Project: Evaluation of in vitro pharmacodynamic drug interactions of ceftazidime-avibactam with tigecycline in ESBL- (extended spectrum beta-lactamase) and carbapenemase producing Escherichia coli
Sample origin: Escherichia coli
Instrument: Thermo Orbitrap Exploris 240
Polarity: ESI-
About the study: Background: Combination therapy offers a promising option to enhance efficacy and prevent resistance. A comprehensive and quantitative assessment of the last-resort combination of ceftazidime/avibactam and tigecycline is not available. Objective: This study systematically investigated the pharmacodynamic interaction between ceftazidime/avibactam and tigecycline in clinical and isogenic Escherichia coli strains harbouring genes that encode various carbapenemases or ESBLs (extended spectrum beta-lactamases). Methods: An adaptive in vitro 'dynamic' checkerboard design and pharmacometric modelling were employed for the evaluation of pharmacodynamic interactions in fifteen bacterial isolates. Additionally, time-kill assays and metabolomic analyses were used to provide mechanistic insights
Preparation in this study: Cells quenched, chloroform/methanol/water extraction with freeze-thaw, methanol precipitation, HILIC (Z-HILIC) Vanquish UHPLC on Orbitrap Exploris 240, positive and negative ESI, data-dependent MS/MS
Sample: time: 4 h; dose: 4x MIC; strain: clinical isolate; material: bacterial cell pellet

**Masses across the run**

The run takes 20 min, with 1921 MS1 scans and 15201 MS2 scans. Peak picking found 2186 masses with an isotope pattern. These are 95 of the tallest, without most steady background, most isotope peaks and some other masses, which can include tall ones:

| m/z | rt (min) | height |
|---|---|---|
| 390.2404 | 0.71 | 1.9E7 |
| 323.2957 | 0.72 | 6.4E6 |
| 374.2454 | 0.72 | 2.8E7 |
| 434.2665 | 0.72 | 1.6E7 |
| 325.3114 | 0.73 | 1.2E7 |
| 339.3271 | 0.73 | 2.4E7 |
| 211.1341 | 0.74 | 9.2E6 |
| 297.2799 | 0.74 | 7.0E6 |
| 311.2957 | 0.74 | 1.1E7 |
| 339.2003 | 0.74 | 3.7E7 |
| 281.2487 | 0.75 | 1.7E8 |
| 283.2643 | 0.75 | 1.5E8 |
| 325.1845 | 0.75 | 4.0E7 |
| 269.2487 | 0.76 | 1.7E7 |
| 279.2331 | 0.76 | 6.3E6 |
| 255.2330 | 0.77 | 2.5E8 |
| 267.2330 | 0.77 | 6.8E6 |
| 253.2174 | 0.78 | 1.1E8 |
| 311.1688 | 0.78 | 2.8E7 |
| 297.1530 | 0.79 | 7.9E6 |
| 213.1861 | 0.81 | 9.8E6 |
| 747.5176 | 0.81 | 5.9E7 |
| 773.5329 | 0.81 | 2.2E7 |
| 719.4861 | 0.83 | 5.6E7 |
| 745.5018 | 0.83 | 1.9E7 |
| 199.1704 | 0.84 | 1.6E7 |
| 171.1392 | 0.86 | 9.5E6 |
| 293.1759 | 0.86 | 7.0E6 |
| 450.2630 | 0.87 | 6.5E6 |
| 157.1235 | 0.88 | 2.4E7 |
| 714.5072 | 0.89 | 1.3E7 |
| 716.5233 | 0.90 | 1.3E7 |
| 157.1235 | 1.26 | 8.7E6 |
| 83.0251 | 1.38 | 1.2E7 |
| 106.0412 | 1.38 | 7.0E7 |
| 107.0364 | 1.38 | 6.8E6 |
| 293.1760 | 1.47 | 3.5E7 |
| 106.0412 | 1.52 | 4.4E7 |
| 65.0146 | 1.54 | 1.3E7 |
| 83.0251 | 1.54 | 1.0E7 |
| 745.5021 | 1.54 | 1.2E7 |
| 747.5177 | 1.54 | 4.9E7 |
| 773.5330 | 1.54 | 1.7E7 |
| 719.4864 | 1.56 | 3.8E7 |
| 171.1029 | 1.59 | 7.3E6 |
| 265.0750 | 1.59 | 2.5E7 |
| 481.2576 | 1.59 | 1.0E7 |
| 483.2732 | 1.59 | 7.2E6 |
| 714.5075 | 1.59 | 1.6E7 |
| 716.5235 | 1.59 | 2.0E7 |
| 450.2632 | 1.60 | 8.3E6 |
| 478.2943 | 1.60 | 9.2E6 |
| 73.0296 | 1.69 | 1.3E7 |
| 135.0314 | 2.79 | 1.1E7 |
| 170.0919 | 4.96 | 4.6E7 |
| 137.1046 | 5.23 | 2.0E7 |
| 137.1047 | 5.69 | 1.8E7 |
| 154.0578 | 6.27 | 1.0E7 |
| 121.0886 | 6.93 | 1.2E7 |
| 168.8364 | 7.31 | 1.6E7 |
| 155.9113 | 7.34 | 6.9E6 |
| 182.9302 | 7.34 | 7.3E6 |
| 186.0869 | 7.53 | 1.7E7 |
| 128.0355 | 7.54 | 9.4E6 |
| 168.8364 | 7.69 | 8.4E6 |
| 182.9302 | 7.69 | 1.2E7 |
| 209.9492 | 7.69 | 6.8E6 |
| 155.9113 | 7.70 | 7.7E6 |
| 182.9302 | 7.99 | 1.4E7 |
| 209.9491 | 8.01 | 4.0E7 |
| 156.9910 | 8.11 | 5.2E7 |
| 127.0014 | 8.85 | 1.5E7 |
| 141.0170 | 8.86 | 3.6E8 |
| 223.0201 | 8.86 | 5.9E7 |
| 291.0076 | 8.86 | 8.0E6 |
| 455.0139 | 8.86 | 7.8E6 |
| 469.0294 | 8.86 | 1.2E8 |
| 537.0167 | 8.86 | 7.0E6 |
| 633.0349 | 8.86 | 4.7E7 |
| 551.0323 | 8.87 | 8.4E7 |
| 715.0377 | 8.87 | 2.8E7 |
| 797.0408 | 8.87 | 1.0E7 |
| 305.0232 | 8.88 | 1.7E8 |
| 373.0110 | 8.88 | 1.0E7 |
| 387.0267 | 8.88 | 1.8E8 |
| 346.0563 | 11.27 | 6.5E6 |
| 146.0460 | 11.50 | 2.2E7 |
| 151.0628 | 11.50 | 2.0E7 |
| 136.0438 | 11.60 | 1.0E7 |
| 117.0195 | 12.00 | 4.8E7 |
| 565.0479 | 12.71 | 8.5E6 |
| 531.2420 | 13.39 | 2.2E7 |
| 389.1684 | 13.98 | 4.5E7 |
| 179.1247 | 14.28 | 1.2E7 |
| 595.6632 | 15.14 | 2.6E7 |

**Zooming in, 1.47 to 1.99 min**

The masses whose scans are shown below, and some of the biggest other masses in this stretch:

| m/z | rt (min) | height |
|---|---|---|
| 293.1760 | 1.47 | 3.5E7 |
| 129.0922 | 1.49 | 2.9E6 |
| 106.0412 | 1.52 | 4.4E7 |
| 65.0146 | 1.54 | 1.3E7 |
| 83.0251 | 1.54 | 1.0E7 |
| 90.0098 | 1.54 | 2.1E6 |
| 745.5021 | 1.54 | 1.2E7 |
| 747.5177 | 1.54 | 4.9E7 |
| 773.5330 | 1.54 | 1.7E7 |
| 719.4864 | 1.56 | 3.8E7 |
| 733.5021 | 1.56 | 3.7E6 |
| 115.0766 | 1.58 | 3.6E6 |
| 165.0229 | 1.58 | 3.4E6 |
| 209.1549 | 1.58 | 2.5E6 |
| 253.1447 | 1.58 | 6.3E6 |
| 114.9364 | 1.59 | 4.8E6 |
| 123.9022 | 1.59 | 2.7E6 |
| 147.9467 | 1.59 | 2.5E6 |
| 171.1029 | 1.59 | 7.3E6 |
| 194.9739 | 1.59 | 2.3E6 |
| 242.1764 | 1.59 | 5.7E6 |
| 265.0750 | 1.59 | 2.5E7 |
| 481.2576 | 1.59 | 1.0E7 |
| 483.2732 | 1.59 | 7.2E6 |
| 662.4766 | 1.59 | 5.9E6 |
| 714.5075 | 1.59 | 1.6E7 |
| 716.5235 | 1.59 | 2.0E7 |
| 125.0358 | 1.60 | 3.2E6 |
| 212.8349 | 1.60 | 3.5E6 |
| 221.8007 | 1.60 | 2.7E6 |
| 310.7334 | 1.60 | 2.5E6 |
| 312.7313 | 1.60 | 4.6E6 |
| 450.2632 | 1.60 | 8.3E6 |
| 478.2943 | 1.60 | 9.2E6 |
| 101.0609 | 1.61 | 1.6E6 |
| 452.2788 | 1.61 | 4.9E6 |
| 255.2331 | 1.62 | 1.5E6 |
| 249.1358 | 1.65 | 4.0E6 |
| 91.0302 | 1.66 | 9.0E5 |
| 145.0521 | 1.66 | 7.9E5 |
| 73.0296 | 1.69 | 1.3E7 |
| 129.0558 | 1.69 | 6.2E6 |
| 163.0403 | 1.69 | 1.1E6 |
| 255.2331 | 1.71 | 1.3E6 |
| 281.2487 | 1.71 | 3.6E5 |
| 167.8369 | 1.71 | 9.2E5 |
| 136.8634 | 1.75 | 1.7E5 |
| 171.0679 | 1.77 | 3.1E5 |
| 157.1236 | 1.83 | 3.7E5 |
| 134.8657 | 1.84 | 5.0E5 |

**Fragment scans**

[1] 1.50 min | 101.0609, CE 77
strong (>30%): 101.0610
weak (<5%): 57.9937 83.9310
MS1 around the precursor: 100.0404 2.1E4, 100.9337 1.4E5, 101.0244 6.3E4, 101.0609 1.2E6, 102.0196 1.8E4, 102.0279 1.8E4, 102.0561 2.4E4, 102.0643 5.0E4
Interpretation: Best ion formula, uncertain: C5H9O2-.

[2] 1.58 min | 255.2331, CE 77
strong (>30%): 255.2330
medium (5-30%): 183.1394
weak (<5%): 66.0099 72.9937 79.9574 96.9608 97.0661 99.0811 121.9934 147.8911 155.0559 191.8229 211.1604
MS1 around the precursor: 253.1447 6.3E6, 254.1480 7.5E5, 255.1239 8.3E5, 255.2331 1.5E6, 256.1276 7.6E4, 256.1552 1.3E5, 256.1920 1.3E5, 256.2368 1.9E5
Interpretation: The ion is C16H31O2-. A better scan would help confirm this. (p = 0.96).
Peak formulas, by exact mass:
- 97.0661 C6H9O-
- 99.0811 C6H11O-
- 183.1394 C11H19O2- loss of C5H12
- 255.2330 precursor

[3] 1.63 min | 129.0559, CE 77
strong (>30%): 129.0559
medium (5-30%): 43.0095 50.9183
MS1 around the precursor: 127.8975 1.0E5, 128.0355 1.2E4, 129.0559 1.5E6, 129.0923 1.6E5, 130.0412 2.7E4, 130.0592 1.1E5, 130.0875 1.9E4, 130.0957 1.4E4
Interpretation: The ion is C6H9O3-. A better scan would help confirm this.

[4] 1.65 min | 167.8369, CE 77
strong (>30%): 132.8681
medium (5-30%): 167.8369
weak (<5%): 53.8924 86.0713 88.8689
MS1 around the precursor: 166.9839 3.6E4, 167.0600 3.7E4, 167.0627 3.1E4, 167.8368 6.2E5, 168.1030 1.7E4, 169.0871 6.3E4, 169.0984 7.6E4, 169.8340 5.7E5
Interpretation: Likely inorganic or metal-containing ion. (p = 0.65)

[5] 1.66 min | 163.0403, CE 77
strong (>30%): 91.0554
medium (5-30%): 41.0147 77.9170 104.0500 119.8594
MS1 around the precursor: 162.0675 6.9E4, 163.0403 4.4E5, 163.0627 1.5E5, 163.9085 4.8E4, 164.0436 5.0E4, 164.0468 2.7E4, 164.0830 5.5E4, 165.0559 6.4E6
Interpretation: Likely formula C9H8O3 ([M-H]-, ion C9H7O3-). (p = 0.94).
Peak formulas, by exact mass:
- 91.0554 C7H7- loss of C2O3
Possible structures for C9H8O3 [M-H]- (probability):
- Phenylpyruvic acid, O=C(O)C(=O)Cc1ccccc1 0.36
- 4-oxatricyclo[5.2.1.02,6]dec-1-ene-3,5-dione, O=C1OC(=O)C2C1=C1CCC2C1 0.06
- none of these 0.58

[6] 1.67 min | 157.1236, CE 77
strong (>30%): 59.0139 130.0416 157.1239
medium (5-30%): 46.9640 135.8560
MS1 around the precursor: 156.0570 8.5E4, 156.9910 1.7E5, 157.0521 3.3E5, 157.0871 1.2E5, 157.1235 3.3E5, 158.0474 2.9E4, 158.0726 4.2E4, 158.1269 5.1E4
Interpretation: Likely formula C9H18O2 ([M-H]-, ion C9H17O2-). The spectrum may be mixed.

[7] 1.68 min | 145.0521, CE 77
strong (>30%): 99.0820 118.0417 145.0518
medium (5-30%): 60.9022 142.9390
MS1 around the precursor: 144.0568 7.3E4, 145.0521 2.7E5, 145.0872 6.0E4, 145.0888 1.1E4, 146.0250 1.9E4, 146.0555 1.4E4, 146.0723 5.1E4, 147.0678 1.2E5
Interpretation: Likely formula C7H6N4 ([M-H]-, ion C7H5N4-). (p = 0.71).
Peak formulas, by exact mass:
- 118.0417 C6H4N3- loss of HCN
- 145.0518 precursor

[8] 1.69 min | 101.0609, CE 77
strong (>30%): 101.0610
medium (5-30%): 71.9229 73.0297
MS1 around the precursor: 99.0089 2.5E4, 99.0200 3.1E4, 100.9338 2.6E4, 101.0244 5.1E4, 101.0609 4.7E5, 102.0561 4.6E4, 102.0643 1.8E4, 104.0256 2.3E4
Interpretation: Likely formula C5H10O2 ([M-H]-, ion C5H9O2-). A better scan would help confirm this. (p = 0.83).
Peak formulas, by exact mass:
- 73.0297 C3H5O2- loss of C2H4
- 101.0610 precursor
Possible structures for C5H10O2 [M-H]- (probability):
- 2-methylcyclobutane-1,1-diol, CC1CCC1(O)O 0.35
- Ethyl propionate, CCOC(=O)CC 0.09
- 1-hydroperoxy-3-methylbut-2-ene, CC(C)=CCOO 0.04
- none of these 0.52

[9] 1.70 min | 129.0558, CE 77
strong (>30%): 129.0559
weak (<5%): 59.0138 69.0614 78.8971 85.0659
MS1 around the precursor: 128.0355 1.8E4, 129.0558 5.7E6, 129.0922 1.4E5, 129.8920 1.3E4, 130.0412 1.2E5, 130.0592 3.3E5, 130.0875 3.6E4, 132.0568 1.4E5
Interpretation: Likely formula C6H10O3 ([M-H]-, ion C6H9O3-). (p = 0.80).
Peak formulas, by exact mass:
- 59.0138 C2H3O2- loss of C4H6O
- 85.0659 C5H9O- loss of CO2
- 129.0559 precursor
Possible structures for C6H10O3 [M-H]- (probability):
- 3-hydroxy-4-methylpent-2-enoic acid, CC(C)C(O)=CC(=O)O 0.14
- 2-methyl-4-oxopentanoic acid, CC(=O)CC(C)C(=O)O 0.11
- none of these 0.75

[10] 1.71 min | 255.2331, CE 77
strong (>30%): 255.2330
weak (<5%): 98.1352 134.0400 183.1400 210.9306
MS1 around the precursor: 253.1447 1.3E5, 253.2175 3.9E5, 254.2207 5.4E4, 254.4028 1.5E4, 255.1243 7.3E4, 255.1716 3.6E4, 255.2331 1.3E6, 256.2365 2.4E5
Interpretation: The ion is C16H31O2-. Possibly formed in the source.

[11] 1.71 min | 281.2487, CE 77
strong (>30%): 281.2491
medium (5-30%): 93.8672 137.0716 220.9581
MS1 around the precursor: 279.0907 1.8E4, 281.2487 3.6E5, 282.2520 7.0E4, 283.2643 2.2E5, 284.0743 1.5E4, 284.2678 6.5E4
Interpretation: The ion is C18H33O2-. Possibly formed in the source.

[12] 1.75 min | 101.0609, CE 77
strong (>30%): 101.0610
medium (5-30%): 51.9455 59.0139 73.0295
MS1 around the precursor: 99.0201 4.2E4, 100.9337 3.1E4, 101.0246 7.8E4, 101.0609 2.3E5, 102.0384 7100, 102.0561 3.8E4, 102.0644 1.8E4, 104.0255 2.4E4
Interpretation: Likely formula C5H10O2 ([M-H]-, ion C5H9O2-). (p = 0.89).
Peak formulas, by exact mass:
- 59.0139 C2H3O2- loss of C3H6
- 73.0295 C3H5O2- loss of C2H4
- 101.0610 precursor
Possible structures for C5H10O2 [M-H]- (probability):
- 2-methylcyclobutane-1,1-diol, CC1CCC1(O)O 0.37
- Ethyl propionate, CCOC(=O)CC 0.05
- 2-methoxy-3-methylcyclopropan-1-ol, COC1C(C)C1O 0.03
- none of these 0.55

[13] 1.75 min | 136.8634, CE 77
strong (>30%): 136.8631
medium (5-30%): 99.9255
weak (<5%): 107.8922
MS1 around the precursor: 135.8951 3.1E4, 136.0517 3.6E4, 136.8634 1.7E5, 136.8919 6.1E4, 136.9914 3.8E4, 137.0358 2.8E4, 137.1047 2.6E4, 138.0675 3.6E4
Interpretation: Likely inorganic or metal-containing ion. A better scan would help confirm this. (p = 0.78) The spectrum may be mixed.

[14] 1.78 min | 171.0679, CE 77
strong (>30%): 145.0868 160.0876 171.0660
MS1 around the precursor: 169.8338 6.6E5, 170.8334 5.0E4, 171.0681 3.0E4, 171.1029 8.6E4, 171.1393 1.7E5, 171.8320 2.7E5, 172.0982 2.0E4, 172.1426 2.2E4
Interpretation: The ion is C9H7N4-. A better scan would help confirm this. The spectrum may be mixed.

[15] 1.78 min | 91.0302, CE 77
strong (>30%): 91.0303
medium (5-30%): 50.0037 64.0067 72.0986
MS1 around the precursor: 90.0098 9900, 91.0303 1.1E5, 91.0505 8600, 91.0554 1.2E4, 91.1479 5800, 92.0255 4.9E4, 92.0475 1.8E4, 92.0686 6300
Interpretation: Likely formula C5H4N2 ([M-H]-, ion C5H3N2-). (p = 0.89).
Peak formulas, by exact mass:
- 50.0037 C3N- loss of C2H3N
- 64.0067 C3N2-•
- 91.0303 precursor
Possible structures for C5H4N2 [M-H]- (probability):
- Pyrrole-2-carbonitrile, N#Cc1ccc[nH]1 0.18
- 1H-pyrrole-3-carbonitrile, N#Cc1cc[nH]c1 0.04
- none of these 0.78

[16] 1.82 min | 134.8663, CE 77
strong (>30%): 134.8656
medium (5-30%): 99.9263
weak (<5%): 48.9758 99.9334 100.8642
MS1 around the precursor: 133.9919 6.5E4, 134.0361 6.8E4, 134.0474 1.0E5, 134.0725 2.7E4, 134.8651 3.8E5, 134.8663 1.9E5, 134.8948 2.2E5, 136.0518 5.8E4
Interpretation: Likely inorganic or metal-containing ion. (p = 0.65) The spectrum may be mixed.

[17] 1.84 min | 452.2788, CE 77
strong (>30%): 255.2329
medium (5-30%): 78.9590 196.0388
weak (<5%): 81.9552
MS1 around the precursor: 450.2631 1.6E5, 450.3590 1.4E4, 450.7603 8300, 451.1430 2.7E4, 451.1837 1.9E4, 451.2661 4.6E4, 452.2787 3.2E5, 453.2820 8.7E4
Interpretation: Likely the lipid LPE 16:0 (C21H44NO7P, [M-H]-). (p = 0.77).
Peak formulas, by exact mass:
- 78.9590 O3P-
- 196.0388 C5H11NO5P-
- 255.2329 C16H31O2-

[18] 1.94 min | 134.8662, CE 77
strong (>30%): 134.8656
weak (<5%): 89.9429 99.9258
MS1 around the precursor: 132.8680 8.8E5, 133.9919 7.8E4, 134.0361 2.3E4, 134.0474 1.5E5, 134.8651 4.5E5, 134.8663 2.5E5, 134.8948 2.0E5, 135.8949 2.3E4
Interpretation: Likely inorganic or metal-containing ion. (p = 0.80) The spectrum may be mixed.

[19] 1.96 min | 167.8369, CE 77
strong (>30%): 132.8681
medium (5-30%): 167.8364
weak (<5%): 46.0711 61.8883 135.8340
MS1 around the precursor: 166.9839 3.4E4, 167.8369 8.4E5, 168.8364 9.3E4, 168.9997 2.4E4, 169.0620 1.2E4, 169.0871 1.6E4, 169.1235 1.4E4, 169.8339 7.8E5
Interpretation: Likely inorganic or metal-containing ion. (p = 0.65)

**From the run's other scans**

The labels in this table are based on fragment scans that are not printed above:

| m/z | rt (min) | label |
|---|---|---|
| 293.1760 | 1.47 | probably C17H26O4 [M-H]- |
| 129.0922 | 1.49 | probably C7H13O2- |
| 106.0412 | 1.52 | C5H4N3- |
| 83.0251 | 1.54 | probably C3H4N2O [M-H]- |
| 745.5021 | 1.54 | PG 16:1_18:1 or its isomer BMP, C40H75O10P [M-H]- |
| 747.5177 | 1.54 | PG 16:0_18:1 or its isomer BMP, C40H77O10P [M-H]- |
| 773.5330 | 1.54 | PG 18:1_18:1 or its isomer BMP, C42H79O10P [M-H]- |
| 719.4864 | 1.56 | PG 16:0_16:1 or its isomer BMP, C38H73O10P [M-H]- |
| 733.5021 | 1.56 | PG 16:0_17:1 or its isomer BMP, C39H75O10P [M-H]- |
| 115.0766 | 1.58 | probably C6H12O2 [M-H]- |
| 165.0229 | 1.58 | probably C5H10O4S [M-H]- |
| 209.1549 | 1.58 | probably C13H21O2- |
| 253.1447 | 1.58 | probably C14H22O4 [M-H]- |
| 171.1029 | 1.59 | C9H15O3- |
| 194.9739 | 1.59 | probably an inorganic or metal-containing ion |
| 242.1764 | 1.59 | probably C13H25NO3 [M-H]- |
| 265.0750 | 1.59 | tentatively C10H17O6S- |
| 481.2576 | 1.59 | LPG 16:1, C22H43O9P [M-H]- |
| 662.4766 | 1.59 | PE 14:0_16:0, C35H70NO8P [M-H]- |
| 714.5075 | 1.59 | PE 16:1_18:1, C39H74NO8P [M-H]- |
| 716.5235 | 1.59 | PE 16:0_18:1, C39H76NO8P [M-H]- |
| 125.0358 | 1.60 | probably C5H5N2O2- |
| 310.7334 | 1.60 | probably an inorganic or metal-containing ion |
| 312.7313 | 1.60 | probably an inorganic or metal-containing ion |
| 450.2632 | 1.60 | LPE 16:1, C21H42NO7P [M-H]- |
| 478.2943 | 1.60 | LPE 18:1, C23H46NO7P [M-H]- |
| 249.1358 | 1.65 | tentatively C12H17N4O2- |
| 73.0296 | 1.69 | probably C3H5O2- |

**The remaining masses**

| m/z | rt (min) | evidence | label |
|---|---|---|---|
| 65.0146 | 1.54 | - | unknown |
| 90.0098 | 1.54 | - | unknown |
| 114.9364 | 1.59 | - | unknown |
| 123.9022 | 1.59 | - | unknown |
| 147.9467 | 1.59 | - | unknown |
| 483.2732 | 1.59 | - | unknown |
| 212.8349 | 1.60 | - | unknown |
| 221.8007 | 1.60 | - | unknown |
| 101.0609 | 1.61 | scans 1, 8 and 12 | probably C5H10O2 [M-H]- |
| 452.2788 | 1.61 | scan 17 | likely LPE 16:0, C21H44NO7P [M-H]- |
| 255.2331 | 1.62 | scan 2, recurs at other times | probably C16H31O2- (perhaps background, or a peak's tail) |
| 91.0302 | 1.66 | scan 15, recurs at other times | probably C5H4N2 [M-H]- (perhaps background, or a peak's tail) |
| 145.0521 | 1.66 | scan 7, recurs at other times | probably C7H6N4 [M-H]- (perhaps background, or a peak's tail) |
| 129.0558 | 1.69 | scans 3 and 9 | probably C6H10O3 [M-H]- |
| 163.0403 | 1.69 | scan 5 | probably C9H8O3 [M-H]- |
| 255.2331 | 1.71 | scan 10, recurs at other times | probably C16H31O2- (perhaps background, or a peak's tail) |
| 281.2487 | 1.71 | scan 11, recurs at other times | probably C18H33O2- (perhaps background, or a peak's tail) |
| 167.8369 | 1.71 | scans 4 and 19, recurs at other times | probably an inorganic or metal-containing ion (perhaps background, or a peak's tail) |
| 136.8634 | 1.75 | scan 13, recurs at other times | probably an inorganic or metal-containing ion (perhaps background, or a peak's tail) |
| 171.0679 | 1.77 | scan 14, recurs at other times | probably C9H7N4- (the spectrum may be mixed) (perhaps background, or a peak's tail) |
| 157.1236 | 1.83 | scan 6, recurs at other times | probably C9H18O2 [M-H]- (the spectrum may be mixed) (perhaps background, or a peak's tail) |
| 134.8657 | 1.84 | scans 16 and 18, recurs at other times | probably an inorganic or metal-containing ion (perhaps background, or a peak's tail) |